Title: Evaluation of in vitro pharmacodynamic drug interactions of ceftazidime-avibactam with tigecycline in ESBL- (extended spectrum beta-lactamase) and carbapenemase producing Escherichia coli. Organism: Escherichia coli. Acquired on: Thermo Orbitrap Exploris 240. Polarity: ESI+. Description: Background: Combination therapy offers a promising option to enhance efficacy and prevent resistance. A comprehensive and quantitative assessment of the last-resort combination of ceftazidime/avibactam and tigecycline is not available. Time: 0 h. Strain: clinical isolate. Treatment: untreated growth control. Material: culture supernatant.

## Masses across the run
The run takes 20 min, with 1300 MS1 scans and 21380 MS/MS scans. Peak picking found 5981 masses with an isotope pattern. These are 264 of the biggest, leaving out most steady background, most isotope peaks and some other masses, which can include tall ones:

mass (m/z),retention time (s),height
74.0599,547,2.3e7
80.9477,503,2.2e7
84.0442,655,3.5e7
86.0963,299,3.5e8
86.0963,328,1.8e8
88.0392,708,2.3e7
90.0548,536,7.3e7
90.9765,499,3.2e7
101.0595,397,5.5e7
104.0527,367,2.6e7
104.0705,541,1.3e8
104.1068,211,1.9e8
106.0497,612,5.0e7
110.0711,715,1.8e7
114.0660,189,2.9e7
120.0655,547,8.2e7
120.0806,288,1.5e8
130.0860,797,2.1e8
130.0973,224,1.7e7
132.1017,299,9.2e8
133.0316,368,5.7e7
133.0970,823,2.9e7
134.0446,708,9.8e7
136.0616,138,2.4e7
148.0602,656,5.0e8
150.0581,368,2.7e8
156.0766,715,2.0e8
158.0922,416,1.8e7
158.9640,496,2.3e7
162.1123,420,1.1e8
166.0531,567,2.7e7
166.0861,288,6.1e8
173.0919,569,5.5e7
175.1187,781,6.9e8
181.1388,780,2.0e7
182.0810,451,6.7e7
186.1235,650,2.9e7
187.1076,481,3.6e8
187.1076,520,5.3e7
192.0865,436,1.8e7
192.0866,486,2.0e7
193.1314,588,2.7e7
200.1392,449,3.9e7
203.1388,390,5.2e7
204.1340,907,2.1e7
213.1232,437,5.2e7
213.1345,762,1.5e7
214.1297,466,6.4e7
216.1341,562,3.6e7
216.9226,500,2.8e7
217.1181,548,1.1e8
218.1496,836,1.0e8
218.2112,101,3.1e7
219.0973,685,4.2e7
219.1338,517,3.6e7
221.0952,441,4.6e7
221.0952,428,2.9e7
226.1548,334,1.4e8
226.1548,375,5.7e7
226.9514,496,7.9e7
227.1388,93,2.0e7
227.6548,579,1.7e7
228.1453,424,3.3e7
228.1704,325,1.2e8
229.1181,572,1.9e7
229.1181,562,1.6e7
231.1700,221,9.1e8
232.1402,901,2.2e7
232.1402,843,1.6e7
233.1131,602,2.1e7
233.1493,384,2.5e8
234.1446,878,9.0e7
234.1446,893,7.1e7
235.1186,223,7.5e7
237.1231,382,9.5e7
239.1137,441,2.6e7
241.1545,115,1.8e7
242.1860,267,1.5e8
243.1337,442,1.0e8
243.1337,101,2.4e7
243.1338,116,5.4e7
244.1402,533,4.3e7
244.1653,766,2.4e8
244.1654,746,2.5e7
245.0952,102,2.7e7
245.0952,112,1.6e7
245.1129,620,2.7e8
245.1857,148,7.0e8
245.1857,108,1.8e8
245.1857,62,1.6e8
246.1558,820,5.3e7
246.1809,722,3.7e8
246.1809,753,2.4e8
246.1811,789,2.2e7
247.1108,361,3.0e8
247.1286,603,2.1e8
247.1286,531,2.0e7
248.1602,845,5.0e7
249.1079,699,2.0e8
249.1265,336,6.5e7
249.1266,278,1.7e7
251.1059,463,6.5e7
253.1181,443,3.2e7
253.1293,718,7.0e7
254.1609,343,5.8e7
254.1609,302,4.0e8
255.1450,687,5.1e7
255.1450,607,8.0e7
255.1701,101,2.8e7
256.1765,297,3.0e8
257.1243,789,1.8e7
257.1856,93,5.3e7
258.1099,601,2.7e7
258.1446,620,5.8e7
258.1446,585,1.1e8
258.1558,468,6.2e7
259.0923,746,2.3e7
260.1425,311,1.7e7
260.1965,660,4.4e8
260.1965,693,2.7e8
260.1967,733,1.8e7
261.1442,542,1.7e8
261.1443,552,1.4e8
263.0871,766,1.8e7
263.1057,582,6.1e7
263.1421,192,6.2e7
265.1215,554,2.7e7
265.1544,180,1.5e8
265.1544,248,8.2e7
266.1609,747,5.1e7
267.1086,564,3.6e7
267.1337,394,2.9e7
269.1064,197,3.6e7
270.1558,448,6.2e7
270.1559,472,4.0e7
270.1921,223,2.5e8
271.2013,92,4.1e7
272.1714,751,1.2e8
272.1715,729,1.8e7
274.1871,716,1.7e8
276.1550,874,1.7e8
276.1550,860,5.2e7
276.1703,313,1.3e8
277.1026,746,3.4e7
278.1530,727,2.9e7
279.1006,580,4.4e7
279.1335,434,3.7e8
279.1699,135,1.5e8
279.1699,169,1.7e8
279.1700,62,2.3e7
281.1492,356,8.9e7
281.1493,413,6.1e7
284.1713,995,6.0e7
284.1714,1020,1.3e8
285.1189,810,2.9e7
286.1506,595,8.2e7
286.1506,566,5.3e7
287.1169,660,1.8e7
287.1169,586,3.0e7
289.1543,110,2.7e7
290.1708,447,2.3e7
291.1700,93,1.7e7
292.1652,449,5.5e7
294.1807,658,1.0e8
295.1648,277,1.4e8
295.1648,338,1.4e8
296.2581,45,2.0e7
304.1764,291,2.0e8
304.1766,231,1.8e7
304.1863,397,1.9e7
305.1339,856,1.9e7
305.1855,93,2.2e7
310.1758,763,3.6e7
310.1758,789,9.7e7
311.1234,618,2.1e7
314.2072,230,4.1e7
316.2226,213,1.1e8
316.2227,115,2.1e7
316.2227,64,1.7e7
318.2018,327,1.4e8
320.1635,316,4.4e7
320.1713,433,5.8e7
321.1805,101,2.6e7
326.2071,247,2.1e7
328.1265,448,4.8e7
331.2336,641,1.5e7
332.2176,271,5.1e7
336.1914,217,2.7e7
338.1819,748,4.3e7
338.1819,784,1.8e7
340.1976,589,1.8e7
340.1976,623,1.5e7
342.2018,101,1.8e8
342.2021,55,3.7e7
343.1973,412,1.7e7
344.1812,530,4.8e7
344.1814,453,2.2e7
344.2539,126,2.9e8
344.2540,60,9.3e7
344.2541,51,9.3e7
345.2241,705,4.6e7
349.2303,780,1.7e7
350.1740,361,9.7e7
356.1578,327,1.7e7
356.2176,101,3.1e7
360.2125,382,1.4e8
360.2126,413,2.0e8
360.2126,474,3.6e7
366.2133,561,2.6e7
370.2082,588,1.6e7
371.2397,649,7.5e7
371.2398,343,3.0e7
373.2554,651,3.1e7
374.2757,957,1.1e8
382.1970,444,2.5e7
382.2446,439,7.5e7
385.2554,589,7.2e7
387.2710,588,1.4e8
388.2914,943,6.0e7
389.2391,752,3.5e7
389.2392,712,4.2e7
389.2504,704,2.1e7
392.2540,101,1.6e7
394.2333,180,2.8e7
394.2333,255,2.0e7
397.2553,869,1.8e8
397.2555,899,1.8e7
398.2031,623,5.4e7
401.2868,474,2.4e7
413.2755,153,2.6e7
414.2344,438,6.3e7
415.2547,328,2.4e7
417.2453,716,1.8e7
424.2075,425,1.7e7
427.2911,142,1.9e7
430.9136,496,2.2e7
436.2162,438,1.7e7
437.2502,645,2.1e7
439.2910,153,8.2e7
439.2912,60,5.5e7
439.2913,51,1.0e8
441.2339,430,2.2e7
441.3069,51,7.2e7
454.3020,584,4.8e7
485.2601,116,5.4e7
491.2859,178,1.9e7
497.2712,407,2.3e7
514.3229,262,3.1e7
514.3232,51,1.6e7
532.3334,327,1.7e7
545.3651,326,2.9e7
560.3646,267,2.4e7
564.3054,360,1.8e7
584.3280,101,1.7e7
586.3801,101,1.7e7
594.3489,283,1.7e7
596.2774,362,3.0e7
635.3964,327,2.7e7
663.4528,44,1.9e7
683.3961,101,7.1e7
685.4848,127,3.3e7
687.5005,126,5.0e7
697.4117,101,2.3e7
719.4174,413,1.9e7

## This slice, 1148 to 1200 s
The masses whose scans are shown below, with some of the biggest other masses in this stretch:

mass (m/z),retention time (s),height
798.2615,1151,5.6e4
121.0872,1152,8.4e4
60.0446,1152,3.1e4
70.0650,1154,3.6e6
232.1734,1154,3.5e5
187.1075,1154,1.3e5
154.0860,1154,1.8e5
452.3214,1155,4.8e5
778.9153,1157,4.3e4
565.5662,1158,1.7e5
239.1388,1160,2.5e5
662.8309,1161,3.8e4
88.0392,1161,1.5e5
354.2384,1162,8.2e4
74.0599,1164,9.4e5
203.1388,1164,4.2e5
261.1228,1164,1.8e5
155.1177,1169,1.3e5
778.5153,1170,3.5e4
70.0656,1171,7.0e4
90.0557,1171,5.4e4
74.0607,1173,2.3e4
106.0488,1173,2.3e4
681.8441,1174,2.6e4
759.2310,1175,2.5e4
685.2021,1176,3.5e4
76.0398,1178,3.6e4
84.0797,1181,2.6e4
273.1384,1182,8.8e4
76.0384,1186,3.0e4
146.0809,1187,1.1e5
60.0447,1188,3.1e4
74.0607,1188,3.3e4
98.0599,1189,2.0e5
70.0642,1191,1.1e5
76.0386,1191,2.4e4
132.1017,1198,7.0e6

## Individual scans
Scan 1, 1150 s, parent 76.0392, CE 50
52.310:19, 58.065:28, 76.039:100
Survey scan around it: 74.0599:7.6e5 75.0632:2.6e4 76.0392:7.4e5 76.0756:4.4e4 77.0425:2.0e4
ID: Ion formula probably C2H6NO2+. A better scan would help confirm this.

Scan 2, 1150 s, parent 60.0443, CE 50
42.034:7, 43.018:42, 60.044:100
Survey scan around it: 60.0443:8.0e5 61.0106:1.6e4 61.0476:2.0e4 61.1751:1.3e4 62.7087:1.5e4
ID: Precursor loses NH3 to 43.018, H2O to 42.034. Ion formula C2H6NO+; adduct and structure open. Class: Carboximidic acids and derivatives. May be an in-source fragment.

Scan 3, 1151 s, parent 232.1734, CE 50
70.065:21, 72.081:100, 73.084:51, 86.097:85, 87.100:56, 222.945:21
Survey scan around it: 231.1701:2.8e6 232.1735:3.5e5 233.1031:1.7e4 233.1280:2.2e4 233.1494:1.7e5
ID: [M+H]+ of C11H22N2O3; a weak lead is ValylIsoleucine, CCC(C)C(NC(=O)C(N)C(C)C)C(=O)O or something close to it. Class: Carboxylic acids and derivatives. The selected precursor is its M+1 isotope peak.

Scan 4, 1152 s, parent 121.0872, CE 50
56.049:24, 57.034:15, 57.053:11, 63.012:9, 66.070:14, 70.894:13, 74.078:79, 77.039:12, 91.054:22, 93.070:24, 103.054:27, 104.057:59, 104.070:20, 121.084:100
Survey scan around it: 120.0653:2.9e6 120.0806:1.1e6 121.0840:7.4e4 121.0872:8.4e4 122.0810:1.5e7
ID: Low-mass fragments fit 93.070 C7H9+, 91.054 C7H7+, 77.039 C6H5+, 56.049 C3H6N+. Often a marker: 91.054 (benzyl or tropylium); isomers are possible. The spectrum may be mixed.

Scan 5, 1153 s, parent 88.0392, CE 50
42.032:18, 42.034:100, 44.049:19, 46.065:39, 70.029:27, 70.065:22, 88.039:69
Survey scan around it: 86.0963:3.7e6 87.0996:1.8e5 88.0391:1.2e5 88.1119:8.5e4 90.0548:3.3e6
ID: Precursor loses CH2O2 to 42.034. Low-mass fragments fit 70.029 C3H4NO+, 44.049 C2H6N+, 42.034 C2H4N+. The spectrum may be mixed.

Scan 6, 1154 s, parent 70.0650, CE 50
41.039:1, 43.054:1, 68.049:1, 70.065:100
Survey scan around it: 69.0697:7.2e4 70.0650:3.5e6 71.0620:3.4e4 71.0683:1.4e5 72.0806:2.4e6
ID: Precursor loses HCN to 43.054. Ion formula C4H8N+; adduct and structure open.

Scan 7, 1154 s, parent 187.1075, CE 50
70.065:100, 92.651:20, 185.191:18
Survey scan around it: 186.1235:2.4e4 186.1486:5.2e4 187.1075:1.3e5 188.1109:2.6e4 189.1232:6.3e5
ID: Ion C8H15N2O3+, likely [M+H]+ of C8H14N2O3; structure open. Class: Carboxylic acids and derivatives. A better scan would help confirm this.
Candidates for C8H14N2O3 [M+H]+, with the chance of each:
Alanyl-proline, CC(N)C(=O)N1CCCC1C(=O)O (0.31)
Methyl prolylglycinate, COC(=O)CNC(=O)C1CCCN1 (0.04)
not listed (0.65)

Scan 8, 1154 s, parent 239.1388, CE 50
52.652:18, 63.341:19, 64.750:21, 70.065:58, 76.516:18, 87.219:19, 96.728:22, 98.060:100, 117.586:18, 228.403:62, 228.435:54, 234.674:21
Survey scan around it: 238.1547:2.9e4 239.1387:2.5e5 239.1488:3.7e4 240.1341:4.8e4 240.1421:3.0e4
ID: Ion formula C12H19N2O3+; adduct and structure open. Some main peaks are unassigned, so the spectrum may be mixed.

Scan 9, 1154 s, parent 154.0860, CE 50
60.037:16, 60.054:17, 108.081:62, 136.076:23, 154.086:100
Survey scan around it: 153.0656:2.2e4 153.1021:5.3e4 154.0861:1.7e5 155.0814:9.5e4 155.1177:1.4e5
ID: Precursor loses H2O to 136.076, CH2O2 to 108.081. Ion C8H12NO2+, likely [M+H]+ of C8H11NO2; structure open.

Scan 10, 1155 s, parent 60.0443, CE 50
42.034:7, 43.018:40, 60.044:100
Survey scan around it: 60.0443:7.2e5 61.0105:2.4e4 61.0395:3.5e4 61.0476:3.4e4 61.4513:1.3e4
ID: Precursor loses NH3 to 43.018, H2O to 42.034. Ion formula C2H6NO+; adduct and structure open. Class: Carboximidic acids and derivatives. May be an in-source fragment.

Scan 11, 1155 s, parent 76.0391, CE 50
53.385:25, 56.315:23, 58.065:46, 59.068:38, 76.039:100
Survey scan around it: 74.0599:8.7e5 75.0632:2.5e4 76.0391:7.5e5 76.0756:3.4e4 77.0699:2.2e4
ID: Ion formula probably C2H6NO2+. Some main peaks are unassigned, so the spectrum may be mixed.

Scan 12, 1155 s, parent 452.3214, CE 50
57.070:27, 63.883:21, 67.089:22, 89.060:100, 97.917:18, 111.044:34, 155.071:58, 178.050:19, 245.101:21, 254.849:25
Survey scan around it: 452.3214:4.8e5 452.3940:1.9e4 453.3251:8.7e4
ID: [M+NH4]+ of C22H42O8; probably Bis[2-(2-butoxyethoxy)ethyl] hexandioate, CCCCOCCOCCOC(=O)CCCCC(=O)OCCOCCOCCCC or a near isomer.
Candidates for C22H42O8 [M+NH4]+, with the chance of each:
Bis[2-(2-butoxyethoxy)ethyl] hexandioate, CCCCOCCOCCOC(=O)CCCCC(=O)OCCOCCOCCCC (0.48)
bis[2-[2-(2-methylpropoxy)ethoxy]ethyl] hexanedioate, CC(C)COCCOCCOC(=O)CCCCC(=O)OCCOCCOCC(C)C (0.04)
not listed (0.48)

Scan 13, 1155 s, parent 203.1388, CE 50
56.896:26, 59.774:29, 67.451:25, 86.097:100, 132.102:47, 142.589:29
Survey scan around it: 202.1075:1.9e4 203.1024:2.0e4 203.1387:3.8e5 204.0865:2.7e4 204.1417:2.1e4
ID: Ion C9H19N2O3+, likely [M+H]+ of C9H18N2O3; structure open. Class: Carboxylic acids and derivatives.
Candidates for C9H18N2O3 [M+H]+, with the chance of each:
Ala-Leu, CC(C)CC(NC(=O)C(C)N)C(=O)O (0.37)
Ala-Ile, CCC(C)C(NC(=O)C(C)N)C(=O)O (0.06)
H-Beta-Ala-Leu-OH, CC(C)CC(NC(=O)CCN)C(=O)O (0.04)
not listed (0.53)

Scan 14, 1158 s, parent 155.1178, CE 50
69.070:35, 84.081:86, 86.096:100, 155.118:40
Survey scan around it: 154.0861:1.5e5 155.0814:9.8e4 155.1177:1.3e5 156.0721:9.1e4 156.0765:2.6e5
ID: Ion C8H15N2O+, likely [M+H]+ of C8H14N2O; structure open.

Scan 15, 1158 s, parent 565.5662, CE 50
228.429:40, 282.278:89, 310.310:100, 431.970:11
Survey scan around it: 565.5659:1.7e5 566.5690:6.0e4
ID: Ion formula C36H73N2O2+; adduct and structure open.
Candidates for C36H72N2O2 [M+H]+, with the chance of each:
N-[2-(hexadecanoylamino)ethyl]octadecanamide, CCCCCCCCCCCCCCCCCC(=O)NCCNC(=O)CCCCCCCCCCCCCCC (0.28)
N-[4-(hexadecanoylamino)butyl]hexadecanamide, CCCCCCCCCCCCCCCC(=O)NCCCCNC(=O)CCCCCCCCCCCCCCC (0.05)
not listed (0.67)

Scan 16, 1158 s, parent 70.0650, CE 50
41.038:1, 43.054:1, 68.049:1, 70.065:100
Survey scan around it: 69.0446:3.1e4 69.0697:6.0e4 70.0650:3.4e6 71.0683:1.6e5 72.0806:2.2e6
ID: Precursor loses HCN to 43.054. Ion formula C4H8N+; adduct and structure open.

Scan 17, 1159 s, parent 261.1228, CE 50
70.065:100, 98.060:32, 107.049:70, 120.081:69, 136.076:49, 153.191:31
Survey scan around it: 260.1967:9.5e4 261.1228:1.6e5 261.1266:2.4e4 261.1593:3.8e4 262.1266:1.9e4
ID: Ion C14H17N2O3+, likely [M+H]+ of C14H16N2O3; structure open. Class: Carboxylic acids and derivatives.

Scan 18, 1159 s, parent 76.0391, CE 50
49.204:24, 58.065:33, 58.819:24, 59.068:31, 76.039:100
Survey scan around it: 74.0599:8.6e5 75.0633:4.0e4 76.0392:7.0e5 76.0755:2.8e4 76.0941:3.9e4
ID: Ion formula probably C2H6NO2+.

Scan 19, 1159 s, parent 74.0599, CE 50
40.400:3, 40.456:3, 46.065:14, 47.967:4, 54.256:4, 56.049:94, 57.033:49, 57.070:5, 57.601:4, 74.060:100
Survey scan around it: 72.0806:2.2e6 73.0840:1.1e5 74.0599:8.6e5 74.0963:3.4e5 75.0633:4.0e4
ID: Precursor loses NH3 to 57.033, H2O to 56.049, CO to 46.065. Ion C3H8NO+, likely [M+H]+ of C3H7NO; structure open.
Candidates for C3H7NO [M+H]+, with the chance of each:
Aminoacetone, CC(=O)CN (0.39)
Propanamide, CCC(N)=O (0.09)
2-aminoprop-2-en-1-ol, C=C(N)CO (0.03)
not listed (0.49)

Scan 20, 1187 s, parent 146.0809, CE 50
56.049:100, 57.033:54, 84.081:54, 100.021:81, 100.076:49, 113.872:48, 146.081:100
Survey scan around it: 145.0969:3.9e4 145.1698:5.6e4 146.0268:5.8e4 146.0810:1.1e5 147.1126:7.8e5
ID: Ion formula C6H12NO3+; adduct and structure open.

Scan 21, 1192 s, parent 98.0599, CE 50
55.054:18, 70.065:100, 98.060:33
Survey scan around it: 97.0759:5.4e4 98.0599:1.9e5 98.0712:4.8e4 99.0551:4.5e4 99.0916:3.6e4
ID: Ion formula C5H8NO+; adduct and structure open.
Candidates for C5H9NO2 [M+H-H2O]+, with the chance of each:
Proline, O=C(O)C1CCCN1 (0.18)
not listed (0.82)

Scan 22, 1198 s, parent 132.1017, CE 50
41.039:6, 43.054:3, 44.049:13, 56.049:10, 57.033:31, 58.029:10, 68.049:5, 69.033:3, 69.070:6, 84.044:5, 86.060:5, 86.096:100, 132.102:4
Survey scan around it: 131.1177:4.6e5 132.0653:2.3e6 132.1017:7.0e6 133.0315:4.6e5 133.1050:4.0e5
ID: Ion formula C6H14NO2+; adduct and structure open. Class: Carboxylic acids and derivatives.

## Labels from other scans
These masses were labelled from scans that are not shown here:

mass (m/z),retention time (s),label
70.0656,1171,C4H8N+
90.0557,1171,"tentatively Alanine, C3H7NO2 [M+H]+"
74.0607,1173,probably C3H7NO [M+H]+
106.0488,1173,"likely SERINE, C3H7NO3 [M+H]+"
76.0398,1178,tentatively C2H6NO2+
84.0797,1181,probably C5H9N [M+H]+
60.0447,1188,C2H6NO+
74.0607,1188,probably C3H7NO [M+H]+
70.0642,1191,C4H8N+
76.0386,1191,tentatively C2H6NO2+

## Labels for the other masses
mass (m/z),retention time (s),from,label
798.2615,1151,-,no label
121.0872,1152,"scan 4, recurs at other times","no label (perhaps background, or a peak's tail)"
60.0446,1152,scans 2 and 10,C2H6NO+
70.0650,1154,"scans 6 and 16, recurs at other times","C4H8N+ (perhaps background, or a peak's tail)"
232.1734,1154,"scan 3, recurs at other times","perhaps an isotope peak of C11H23N2O3+ (perhaps background, or a peak's tail)"
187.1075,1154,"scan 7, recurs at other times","probably C8H14N2O3 [M+H]+ (perhaps background, or a peak's tail)"
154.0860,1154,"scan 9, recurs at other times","probably C8H11NO2 [M+H]+ (perhaps background, or a peak's tail)"
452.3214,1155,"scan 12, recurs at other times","likely Bis[2-(2-butoxyethoxy)ethyl] hexandioate or an isomer, C22H42O8 [M+NH4]+, usually a lab contaminant (perhaps background, or a peak's tail)"
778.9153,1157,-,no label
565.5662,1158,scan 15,C36H73N2O2+
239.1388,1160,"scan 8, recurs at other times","probably C12H19N2O3+ (the spectrum may be mixed) (perhaps background, or a peak's tail)"
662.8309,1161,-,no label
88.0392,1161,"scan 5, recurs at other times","no label (perhaps background, or a peak's tail)"
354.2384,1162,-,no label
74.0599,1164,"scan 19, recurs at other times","probably C3H7NO [M+H]+ (perhaps background, or a peak's tail)"
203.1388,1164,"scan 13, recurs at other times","probably C9H18N2O3 [M+H]+ (perhaps background, or a peak's tail)"
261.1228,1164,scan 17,probably C14H16N2O3 [M+H]+
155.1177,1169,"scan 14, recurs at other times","probably C8H14N2O [M+H]+ (perhaps background, or a peak's tail)"
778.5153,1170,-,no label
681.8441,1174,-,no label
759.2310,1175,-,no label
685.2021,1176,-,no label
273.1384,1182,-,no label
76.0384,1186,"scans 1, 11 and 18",tentatively C2H6NO2+
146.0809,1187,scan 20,C6H12NO3+
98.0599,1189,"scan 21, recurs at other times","C5H8NO+ (perhaps background, or a peak's tail)"
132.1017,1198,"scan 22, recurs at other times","C6H14NO2+ (perhaps background, or a peak's tail)"